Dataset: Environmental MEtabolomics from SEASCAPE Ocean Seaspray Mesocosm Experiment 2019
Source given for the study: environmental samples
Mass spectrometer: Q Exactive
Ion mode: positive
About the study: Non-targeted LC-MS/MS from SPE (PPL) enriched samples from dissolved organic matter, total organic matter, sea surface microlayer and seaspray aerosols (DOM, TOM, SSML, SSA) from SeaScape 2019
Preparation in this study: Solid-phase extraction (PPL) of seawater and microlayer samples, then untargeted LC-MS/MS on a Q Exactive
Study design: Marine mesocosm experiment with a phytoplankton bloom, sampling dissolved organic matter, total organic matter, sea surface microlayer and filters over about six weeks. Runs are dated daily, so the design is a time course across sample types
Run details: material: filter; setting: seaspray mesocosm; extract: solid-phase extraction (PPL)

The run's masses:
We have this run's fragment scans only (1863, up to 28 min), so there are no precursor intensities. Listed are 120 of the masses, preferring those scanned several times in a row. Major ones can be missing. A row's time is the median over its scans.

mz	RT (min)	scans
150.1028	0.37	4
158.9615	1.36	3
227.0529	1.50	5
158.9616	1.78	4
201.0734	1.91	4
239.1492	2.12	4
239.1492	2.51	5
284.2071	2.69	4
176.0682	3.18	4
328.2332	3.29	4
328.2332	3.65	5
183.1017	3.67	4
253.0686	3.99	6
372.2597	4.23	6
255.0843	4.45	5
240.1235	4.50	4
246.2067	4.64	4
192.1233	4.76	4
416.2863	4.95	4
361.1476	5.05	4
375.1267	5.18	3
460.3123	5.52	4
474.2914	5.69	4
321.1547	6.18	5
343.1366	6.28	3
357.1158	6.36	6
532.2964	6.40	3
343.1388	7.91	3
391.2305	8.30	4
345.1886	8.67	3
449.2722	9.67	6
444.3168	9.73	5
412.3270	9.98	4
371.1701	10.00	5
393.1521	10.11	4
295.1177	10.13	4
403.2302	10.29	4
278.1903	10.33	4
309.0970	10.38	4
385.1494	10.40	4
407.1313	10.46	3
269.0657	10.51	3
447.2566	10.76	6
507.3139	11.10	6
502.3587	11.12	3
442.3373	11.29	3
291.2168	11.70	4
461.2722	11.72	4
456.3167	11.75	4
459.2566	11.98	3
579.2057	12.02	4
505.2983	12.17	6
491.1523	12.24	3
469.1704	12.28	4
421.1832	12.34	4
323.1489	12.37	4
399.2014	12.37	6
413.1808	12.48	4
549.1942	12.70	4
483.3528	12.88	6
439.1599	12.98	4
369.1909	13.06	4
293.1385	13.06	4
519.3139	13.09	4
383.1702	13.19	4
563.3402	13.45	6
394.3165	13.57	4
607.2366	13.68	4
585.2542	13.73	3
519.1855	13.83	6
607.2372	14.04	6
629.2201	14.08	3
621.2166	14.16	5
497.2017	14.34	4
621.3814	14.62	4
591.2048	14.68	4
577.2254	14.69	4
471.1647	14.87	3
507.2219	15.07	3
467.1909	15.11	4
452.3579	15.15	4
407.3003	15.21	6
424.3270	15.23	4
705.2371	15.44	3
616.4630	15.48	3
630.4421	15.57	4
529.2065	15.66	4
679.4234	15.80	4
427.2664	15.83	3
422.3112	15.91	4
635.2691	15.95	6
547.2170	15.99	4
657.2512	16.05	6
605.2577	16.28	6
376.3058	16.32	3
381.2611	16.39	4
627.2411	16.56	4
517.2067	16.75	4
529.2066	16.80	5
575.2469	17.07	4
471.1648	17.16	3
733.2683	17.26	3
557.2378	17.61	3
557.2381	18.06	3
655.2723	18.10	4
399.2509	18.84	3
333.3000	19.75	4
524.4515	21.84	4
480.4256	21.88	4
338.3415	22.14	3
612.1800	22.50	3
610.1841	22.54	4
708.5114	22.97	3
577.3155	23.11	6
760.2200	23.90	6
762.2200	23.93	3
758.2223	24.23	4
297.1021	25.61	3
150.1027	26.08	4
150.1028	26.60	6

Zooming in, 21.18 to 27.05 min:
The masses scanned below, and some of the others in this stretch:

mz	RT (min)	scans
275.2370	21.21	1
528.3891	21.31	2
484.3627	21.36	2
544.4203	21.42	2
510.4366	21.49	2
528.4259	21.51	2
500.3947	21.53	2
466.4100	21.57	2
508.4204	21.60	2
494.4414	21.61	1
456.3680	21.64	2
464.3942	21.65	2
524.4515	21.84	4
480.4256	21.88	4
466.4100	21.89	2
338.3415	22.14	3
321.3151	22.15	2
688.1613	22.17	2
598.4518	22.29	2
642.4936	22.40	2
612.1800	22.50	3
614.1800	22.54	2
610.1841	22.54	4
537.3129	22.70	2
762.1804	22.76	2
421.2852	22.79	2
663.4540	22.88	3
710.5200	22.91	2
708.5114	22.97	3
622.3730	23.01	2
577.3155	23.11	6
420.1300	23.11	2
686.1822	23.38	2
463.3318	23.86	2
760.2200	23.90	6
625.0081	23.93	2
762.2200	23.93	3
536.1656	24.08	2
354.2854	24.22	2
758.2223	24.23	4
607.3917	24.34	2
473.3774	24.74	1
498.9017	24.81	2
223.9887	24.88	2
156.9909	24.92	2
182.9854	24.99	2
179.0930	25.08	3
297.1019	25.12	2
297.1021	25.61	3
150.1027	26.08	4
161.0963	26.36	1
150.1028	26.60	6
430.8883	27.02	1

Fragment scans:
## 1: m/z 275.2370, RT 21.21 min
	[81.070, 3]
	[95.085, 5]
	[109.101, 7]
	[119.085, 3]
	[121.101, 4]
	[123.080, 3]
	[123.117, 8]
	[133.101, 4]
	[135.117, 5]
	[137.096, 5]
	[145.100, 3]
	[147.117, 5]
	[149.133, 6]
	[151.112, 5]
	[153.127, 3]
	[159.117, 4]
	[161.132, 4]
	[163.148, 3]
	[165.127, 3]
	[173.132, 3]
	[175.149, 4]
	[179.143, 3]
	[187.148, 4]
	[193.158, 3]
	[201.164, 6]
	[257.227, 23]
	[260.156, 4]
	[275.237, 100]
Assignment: The ion is C19H31O+. Estimated probability 1.00.
Peaks:
81.070: C6H9+
95.085: C7H11+
109.101: C8H13+
119.085: C9H11+
121.101: C9H13+
123.080: C8H11O+
123.117: C9H15+
133.101: C10H13+
135.117: C10H15+
137.096: C9H13O+
145.100: C11H13+
147.117: C11H15+
149.133: C11H17+
151.112: C10H15O+
153.127: C10H17O+
159.117: C12H15+
161.132: C12H17+
163.148: C12H19+
165.127: C11H17O+
173.132: C13H17+
175.149: C13H19+
179.143: C12H19O+
187.148: C14H19+
193.158: C13H21O+
201.164: C15H21+
257.227: C19H29+
275.237: precursor

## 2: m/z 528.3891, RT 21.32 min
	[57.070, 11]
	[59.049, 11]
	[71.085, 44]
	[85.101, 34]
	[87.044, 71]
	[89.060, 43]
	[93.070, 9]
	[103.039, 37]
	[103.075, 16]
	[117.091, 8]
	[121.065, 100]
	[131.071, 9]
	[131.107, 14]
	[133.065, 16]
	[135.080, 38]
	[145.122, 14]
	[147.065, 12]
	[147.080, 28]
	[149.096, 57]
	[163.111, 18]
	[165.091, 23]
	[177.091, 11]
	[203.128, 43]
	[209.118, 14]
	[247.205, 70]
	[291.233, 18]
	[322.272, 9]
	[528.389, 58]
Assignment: [M+NH4]+ of C29H50O7; a weak lead is CCCCCCCCCc1ccc(OCCOCCOCCOCCOCC(=O)OC(C)(C)C)cc1 or something close to it. Estimated probability 0.50.
Peaks:
57.070: C4H9+
59.049: C3H7O+
71.085: C5H11+
85.101: C6H13+
87.044: C4H7O2+
93.070: C7H9+
103.039: C4H7O3+
103.075: C5H11O2+
117.091: C6H13O2+
121.065: C8H9O+
131.071: C6H11O3+
131.107: C7H15O2+
133.065: C9H9O+
135.080: C9H11O+
145.122: C8H17O2+
147.065: C6H11O4+
147.080: C10H11O+
149.096: C10H13O+
163.111: C11H15O+
165.091: C10H13O2+
177.091: C11H13O2+
203.128: C10H19O4+
209.118: C12H17O3+
247.205: C17H27O+
528.389: precursor

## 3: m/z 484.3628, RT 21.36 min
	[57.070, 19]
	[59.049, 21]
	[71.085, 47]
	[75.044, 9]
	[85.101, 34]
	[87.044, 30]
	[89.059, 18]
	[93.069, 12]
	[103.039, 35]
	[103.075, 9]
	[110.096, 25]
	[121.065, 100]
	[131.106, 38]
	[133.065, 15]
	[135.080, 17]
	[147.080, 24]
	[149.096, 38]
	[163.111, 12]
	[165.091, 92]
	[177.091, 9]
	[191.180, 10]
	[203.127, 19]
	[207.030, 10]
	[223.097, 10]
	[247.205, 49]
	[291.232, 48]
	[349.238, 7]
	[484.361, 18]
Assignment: The ion is C27H50NO6+. Estimated probability 0.99. Class: Phenol ethers.
Peaks:
57.070: C4H9+
59.049: C3H7O+
71.085: C5H11+
75.044: C3H7O2+
85.101: C6H13+
87.044: C4H7O2+
93.069: C7H9+
103.039: C4H7O3+
103.075: C5H11O2+
121.065: C8H9O+
131.106: C7H15O2+
133.065: C9H9O+
135.080: C9H11O+
147.080: C10H11O+
149.096: C10H13O+
163.111: C11H15O+
165.091: C10H13O2+
177.091: C11H13O2+
191.180: C14H23+
203.127: C10H19O4+
247.205: C17H27O+
291.232: C19H31O2+
484.361: precursor

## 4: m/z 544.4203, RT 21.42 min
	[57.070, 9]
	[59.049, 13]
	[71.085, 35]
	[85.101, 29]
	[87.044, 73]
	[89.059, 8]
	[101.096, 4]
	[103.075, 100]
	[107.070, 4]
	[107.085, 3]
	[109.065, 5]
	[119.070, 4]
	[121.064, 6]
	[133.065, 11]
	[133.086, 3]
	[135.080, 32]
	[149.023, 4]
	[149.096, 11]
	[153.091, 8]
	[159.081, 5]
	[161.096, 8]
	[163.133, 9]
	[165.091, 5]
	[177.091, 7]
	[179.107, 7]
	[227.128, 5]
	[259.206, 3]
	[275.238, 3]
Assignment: Ranked ion formulas (unconfirmed): C30H58NO7+ 0.84. If C30H58NO7+: assigned ions: 227.128 C12H19O4+, 179.107 C11H15O2+, 177.091 C11H13O2+, 165.091 C10H13O2+, 163.133 C8H19O3+, 161.096 C11H13O+, 159.081 C11H11O+, 153.091 C9H13O2+, 149.096 C10H13O+, 135.080 C9H11O+, 133.065 C9H9O+, 121.064 C8H9O+, 119.070 C5H11O3+, 109.065 C7H9O+, 103.075 C5H11O2+, 101.096 C6H13O+, 87.044 C4H7O2+, 85.101 C6H13+, 71.085 C5H11+, 59.049 C3H7O+, 57.070 C4H9+.

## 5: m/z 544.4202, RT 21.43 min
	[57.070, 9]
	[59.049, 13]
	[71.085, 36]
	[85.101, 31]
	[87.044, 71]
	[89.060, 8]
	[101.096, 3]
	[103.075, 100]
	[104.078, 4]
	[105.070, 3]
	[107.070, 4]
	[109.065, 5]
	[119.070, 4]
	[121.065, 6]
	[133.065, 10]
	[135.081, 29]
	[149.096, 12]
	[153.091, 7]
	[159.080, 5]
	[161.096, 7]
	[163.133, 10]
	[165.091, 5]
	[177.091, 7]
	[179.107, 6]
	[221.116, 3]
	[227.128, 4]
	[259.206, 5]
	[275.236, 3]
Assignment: Tentative composition C30H58NO7+. This spectrum alone may not be enough to confirm it. Estimated probability 0.52.
Peaks:
57.070: C4H9+
59.049: C3H7O+
71.085: C5H11+
85.101: C6H13+
87.044: C4H7O2+
103.075: C5H11O2+
109.065: C7H9O+
119.070: C5H11O3+
121.065: C8H9O+
133.065: C9H9O+
135.081: C9H11O+
149.096: C10H13O+
153.091: C9H13O2+
159.080: C11H11O+
161.096: C11H13O+
163.133: C8H19O3+
165.091: C10H13O2+
177.091: C11H13O2+
179.107: C11H15O2+
259.206: C18H27O+

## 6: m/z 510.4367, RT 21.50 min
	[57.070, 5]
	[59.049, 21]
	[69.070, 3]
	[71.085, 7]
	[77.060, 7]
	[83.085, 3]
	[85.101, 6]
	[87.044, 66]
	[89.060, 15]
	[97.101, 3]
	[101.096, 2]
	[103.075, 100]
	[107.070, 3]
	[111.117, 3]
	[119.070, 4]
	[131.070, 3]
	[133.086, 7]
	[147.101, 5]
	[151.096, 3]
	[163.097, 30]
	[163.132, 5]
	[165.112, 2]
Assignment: Ion C27H60NO7+, likely [M+NH4]+ of C27H56O7; structure open. Estimated probability 0.84. Class: Organooxygen compounds.
Peaks:
57.070: C4H9+
59.049: C3H7O+
71.085: C5H11+
77.060: C3H9O2+
85.101: C6H13+
87.044: C4H7O2+
103.075: C5H11O2+
147.101: C7H15O3+
163.097: C7H15O4+
163.132: C8H19O3+

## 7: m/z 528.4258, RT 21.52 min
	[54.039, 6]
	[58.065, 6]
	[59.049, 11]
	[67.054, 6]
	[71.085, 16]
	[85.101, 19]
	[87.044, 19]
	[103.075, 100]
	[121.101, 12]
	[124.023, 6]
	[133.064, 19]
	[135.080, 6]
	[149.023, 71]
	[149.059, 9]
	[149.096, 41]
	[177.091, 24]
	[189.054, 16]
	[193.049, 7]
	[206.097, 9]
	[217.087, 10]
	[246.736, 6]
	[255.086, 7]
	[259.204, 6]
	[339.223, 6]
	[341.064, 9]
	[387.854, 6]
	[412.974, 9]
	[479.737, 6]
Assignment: Tentative composition C30H58NO6+. Estimated probability 0.58.
Peaks:
59.049: C3H7O+
67.054: C5H7+
71.085: C5H11+
85.101: C6H13+
87.044: C4H7O2+
103.075: C5H11O2+
121.101: C9H13+
133.064: C9H9O+
135.080: C9H11O+
149.023: C8H5O3+
149.059: C9H9O2+
149.096: C10H13O+
177.091: C11H13O2+
189.054: C11H9O3+
193.049: C10H9O4+
217.087: C13H13O3+

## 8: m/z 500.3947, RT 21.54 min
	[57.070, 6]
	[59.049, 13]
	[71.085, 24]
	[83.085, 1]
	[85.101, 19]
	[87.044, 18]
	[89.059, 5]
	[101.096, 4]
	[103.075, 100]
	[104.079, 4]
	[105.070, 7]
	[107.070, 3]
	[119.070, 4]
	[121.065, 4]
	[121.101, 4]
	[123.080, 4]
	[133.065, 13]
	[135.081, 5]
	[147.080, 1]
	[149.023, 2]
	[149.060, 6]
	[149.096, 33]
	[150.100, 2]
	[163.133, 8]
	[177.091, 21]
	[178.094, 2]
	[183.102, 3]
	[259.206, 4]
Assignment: The ion is C28H54NO6+. Estimated probability 0.96.
Peaks:
57.070: C4H9+
59.049: C3H7O+
71.085: C5H11+
85.101: C6H13+
87.044: C4H7O2+
103.075: C5H11O2+
105.070: C8H9+
119.070: C5H11O3+
121.065: C8H9O+
121.101: C9H13+
133.065: C9H9O+
135.081: C9H11O+
149.060: C9H9O2+
149.096: C10H13O+
163.133: C8H19O3+
177.091: C11H13O2+

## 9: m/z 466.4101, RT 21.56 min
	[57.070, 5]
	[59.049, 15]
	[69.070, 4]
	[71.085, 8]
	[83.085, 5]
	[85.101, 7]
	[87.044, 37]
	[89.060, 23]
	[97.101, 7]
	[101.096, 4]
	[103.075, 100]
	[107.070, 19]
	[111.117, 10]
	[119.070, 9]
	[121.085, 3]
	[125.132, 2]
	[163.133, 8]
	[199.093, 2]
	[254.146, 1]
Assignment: Tentative composition C25H56NO6+. This spectrum alone may not be enough to confirm it. Estimated probability 0.61.
Peaks:
57.070: C4H9+
59.049: C3H7O+
69.070: C5H9+
71.085: C5H11+
83.085: C6H11+
85.101: C6H13+
87.044: C4H7O2+
97.101: C7H13+
103.075: C5H11O2+
107.070: C4H11O3+
111.117: C8H15+
119.070: C5H11O3+
163.133: C8H19O3+

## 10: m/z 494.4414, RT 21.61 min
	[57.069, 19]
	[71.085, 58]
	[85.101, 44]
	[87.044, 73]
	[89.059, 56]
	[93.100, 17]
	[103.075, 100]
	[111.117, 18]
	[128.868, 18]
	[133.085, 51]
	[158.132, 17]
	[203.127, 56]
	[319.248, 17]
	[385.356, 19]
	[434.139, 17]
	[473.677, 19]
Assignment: By mass alone: 111.117 C8H15+, 103.075 C5H11O2+, 87.044 C4H7O2+, 57.069 C4H9+.

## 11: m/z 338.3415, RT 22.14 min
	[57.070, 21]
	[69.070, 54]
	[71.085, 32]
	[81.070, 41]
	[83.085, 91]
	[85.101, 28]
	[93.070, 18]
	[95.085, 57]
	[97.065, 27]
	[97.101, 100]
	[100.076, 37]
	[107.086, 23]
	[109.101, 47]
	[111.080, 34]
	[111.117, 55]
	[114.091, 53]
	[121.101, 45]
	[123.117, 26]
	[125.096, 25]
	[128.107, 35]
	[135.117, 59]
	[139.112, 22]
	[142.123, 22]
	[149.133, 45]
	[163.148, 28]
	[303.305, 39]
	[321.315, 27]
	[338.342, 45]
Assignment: Lipid FA 22:1 amide (C22H43NO, [M+H]+), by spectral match.
Peaks:
57.070: C4H9+
69.070: C5H9+
71.085: C5H11+
81.070: C6H9+
83.085: C6H11+
85.101: C6H13+
93.070: C7H9+
95.085: C7H11+
97.065: C6H9O+
97.101: C7H13+
100.076: C5H10NO+
107.086: C8H11+
109.101: C8H13+
111.080: C7H11O+
111.117: C8H15+
114.091: C6H12NO+
121.101: C9H13+
123.117: C9H15+
125.096: C8H13O+
128.107: C7H14NO+
135.117: C10H15+
139.112: C9H15O+
142.123: C8H16NO+
149.133: C11H17+
163.148: C12H19+
303.305: C22H39+
321.315: C22H41O+
338.342: precursor

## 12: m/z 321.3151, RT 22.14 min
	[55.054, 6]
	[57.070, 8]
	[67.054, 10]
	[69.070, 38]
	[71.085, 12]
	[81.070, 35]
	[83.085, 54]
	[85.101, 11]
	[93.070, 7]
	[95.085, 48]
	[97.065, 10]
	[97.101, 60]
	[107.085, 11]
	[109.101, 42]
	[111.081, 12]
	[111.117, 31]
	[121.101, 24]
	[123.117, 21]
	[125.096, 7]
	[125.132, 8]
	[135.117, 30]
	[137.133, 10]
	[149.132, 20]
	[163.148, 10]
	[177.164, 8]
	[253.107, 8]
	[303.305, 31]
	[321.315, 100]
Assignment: Appears at about the same time as scan 11, and the two masses fit one molecule, C22H43NO, as [M+H]+ there and [M+H-NH3]+ here. That would make the ion C22H41O+.
Peaks:
55.054: C4H7+
57.070: C4H9+
67.054: C5H7+
69.070: C5H9+
71.085: C5H11+
81.070: C6H9+
83.085: C6H11+
85.101: C6H13+
93.070: C7H9+
95.085: C7H11+
97.065: C6H9O+
97.101: C7H13+
107.085: C8H11+
109.101: C8H13+
111.081: C7H11O+
111.117: C8H15+
121.101: C9H13+
123.117: C9H15+
125.096: C8H13O+
125.132: C9H17+
135.117: C10H15+
137.133: C10H17+
149.132: C11H17+
163.148: C12H19+
177.164: C13H21+
303.305: C22H39+
321.315: precursor

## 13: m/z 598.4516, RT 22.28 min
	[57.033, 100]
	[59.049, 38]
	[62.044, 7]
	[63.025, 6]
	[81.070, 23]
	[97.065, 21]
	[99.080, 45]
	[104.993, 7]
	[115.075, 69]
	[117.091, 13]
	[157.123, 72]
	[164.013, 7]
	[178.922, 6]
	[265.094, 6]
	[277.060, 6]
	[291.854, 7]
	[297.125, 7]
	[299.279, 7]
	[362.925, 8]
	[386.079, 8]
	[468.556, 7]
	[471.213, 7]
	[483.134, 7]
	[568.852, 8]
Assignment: Ion C30H64NO10+, likely [M+NH4]+ of C30H60O10; structure open. Estimated probability 0.92. Class: Organooxygen compounds.
Possible structures for C30H60O10 [M+NH4]+ (probability):
18% C=CCOCC(C)OCC(C)OCC(C)OCC(C)OCC(C)OCC(C)OCC(C)OCC(C)OCC(C)O (in silico)
5% C=CCOC(C)COC(C)COC(C)COC(C)COC(C)COC(C)COC(C)COC(C)COC(C)CO (in silico)
77% something else
Peaks:
57.033: C3H5O+
59.049: C3H7O+
81.070: C6H9+
97.065: C6H9O+
99.080: C6H11O+
115.075: C6H11O2+
117.091: C6H13O2+
157.123: C9H17O2+

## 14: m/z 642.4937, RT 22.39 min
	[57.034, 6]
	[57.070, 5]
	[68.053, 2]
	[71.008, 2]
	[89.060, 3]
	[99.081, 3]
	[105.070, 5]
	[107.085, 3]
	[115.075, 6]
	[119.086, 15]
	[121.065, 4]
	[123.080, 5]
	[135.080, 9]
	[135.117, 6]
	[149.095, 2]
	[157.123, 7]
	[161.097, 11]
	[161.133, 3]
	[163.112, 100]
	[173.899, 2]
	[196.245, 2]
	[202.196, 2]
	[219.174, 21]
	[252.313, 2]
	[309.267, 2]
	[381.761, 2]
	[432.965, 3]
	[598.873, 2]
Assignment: Tentative composition C36H68NO8+. Estimated probability 0.51.
Peaks:
57.034: C3H5O+
57.070: C4H9+
105.070: C8H9+
115.075: C6H11O2+
119.086: C9H11+
123.080: C8H11O+
135.080: C9H11O+
135.117: C10H15+
157.123: C9H17O2+
161.097: C11H13O+
163.112: C11H15O+
219.174: C15H23O+

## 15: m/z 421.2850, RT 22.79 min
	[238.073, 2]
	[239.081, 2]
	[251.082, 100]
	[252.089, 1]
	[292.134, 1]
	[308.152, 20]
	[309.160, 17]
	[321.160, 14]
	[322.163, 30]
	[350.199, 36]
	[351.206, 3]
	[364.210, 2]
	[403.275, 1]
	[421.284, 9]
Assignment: Ion C27H37N2O2+, likely [M+H]+ of C27H36N2O2; structure open. Estimated probability 1.00. Class: Anthracenes.
Possible structures for C27H36N2O2 [M+H]+ (probability):
10% 1-(2-ethylhexylamino)-4-(pentylamino)anthracene-9,10-dione, CCCCCNc1ccc(NCC(CC)CCCC)c2c1C(=O)c1ccccc1C2=O
9% CCCCCCCCNc1ccc(NCCCCC)c2c1C(=O)c1ccccc1C2=O (in silico)
9% CCCCC(CC)CNc1ccc(NCCC(C)C)c2c1C(=O)c1ccccc1C2=O
72% something else
Peaks:
251.082: C15H11N2O2+
308.152: C19H20N2O2+•
309.160: C19H21N2O2+
321.160: C20H21N2O2+
350.199: C22H26N2O2+•
421.284: precursor

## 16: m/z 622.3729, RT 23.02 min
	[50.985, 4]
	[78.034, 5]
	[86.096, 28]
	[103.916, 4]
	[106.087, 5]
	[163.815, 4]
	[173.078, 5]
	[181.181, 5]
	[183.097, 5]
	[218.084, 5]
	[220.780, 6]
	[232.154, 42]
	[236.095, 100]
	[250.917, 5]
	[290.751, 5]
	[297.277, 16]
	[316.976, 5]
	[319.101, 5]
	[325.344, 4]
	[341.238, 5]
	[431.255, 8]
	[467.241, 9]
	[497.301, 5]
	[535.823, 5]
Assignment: By mass alone: 86.096 C5H12N+, 78.034 C5H4N+. Commonly read as 86.096 (leucine or isoleucine immonium), though other structures fit.

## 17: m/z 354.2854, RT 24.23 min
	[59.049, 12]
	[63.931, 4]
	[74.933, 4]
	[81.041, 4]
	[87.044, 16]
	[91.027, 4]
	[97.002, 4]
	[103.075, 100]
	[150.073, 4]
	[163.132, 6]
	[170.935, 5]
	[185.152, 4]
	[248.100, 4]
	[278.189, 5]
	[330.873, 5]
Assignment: Ion C17H40NO6+, likely [M+NH4]+ of C17H36O6; structure open. Estimated probability 0.90. Class: Organooxygen compounds.
Possible structures for C17H36O6 [M+NH4]+ (probability):
42% CCCCOCCOCCOCOCCOCCOCCCC
58% something else
Peaks:
59.049: C3H7O+
87.044: C4H7O2+
103.075: C5H11O2+
163.132: C8H19O3+

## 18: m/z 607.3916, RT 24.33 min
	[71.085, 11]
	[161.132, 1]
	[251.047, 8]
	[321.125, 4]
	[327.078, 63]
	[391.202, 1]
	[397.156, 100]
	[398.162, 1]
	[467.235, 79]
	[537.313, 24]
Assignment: Ion C38H56O4P+, likely [M+H]+ of C38H55O4P; structure open. Estimated probability 0.96. Class: Organic phosphoric acids and derivatives.
Possible structures for C38H55O4P [M+H]+ (probability):
11% CCC(C)(C)c1ccc(OP(=O)(Oc2ccccc2)Oc2ccc(C(C)(C)CC)cc2C(C)(C)CC)c(C(C)(C)CC)c1 (in silico)
5% CCC(C)(C)c1ccc(OP(=O)(Oc2ccc(C(C)(C)CC)cc2)Oc2ccc(C(C)(C)CC)cc2C(C)(C)CC)cc1 (in silico)
84% something else
Peaks:
71.085: C5H11+
251.047: C12H12O4P+
321.125: C17H22O4P+
327.078: C18H16O4P+
397.156: C23H26O4P+
467.235: C28H36O4P+
537.313: C33H46O4P+

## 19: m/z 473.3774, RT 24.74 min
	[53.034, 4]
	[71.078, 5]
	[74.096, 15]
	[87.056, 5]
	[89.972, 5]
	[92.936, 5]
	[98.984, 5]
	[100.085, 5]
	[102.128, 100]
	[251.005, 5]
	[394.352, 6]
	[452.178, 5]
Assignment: Ranked ion formulas (unconfirmed): C26H53N2O3S+ 0.13. By mass alone: 102.128 C6H16N+, 74.096 C4H12N+.

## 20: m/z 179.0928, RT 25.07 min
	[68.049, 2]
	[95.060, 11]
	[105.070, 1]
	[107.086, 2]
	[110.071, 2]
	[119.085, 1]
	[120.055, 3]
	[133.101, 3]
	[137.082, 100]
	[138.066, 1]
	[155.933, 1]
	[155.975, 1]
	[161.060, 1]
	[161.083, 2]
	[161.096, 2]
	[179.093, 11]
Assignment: The ion is C8H11N4O+. Estimated probability 1.00.
Peaks:
95.060: C5H7N2+
137.082: C6H9N4+
179.093: precursor

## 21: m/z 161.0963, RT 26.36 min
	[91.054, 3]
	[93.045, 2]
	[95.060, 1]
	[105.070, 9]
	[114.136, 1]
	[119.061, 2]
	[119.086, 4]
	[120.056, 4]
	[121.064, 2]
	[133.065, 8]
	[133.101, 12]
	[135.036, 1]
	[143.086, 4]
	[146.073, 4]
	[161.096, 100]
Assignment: The ion is C11H13O+. Possibly formed in the source. Estimated probability 1.00.
Peaks:
91.054: C7H7+
105.070: C8H9+
119.086: C9H11+
121.064: C8H9O+
133.065: C9H9O+
133.101: C10H13+
143.086: C11H11+
146.073: C10H10O+•
161.096: precursor

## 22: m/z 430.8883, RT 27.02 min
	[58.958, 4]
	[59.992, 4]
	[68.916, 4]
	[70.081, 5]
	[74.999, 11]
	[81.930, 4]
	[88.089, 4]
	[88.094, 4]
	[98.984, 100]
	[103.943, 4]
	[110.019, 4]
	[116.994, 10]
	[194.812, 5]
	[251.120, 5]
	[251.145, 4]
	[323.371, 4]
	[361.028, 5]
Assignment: Likely inorganic or metal-containing ion. Estimated probability 0.80.

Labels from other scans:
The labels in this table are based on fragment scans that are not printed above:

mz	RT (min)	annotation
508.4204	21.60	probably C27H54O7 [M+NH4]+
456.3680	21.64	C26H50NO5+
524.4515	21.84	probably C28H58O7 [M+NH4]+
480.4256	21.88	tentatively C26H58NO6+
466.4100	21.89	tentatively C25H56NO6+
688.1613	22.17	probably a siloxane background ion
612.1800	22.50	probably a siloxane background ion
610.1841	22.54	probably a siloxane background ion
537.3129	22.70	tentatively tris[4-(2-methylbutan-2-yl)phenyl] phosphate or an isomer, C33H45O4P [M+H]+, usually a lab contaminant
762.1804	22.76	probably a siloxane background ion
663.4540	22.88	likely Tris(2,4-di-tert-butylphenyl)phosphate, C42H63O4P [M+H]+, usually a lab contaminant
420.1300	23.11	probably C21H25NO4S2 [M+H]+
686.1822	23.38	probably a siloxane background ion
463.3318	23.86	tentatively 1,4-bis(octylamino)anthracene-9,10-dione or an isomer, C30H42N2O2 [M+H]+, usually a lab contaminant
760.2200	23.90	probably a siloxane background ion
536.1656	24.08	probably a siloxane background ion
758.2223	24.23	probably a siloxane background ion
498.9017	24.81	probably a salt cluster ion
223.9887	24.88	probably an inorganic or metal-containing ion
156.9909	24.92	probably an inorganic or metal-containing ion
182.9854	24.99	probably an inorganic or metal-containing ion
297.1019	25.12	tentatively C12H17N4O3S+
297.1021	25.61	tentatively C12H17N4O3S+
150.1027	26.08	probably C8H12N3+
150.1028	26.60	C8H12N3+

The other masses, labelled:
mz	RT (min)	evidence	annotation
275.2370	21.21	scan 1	C19H31O+
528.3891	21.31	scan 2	tentatively CCCCCCCCCc1ccc(OCCOCCOCCOCCOCC(=O)OC(C)(C)C)cc1 or an isomer, C29H50O7 [M+NH4]+, usually a lab contaminant
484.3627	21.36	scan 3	C27H50NO6+
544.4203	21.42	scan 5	tentatively C30H58NO7+
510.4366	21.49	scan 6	probably C27H56O7 [M+NH4]+
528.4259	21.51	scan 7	tentatively C30H58NO6+
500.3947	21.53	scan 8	C28H54NO6+
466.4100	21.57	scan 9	tentatively C25H56NO6+
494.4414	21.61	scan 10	unknown
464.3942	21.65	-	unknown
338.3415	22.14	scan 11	putatively FA 22:1 amide, C22H43NO [M+H]+, usually a lab contaminant
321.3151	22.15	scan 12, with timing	probably [M+H-NH3]+ of the molecule that gives 338.3415 (putatively FA 22:1 amide), usually a lab contaminant
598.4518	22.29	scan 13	probably C30H60O10 [M+NH4]+
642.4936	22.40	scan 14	tentatively C36H68NO8+
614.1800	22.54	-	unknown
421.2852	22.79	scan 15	probably C27H36N2O2 [M+H]+
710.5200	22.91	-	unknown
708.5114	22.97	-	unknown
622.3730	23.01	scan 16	unknown
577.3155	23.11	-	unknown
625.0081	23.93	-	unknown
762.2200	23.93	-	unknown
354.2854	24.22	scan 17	probably C17H36O6 [M+NH4]+
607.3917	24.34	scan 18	probably C38H55O4P [M+H]+
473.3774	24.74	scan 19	unknown
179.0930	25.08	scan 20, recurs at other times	C8H11N4O+ (perhaps background, or a peak's tail)
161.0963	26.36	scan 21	C11H13O+
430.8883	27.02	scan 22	probably an inorganic or metal-containing ion

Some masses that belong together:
- At 22.14 min, 2 masses probably come from one molecule, putatively FA 22:1 amide (C22H43NO), usually a lab contaminant: 338.3415 [M+H]+ and 321.3151 [M+H-NH3]+.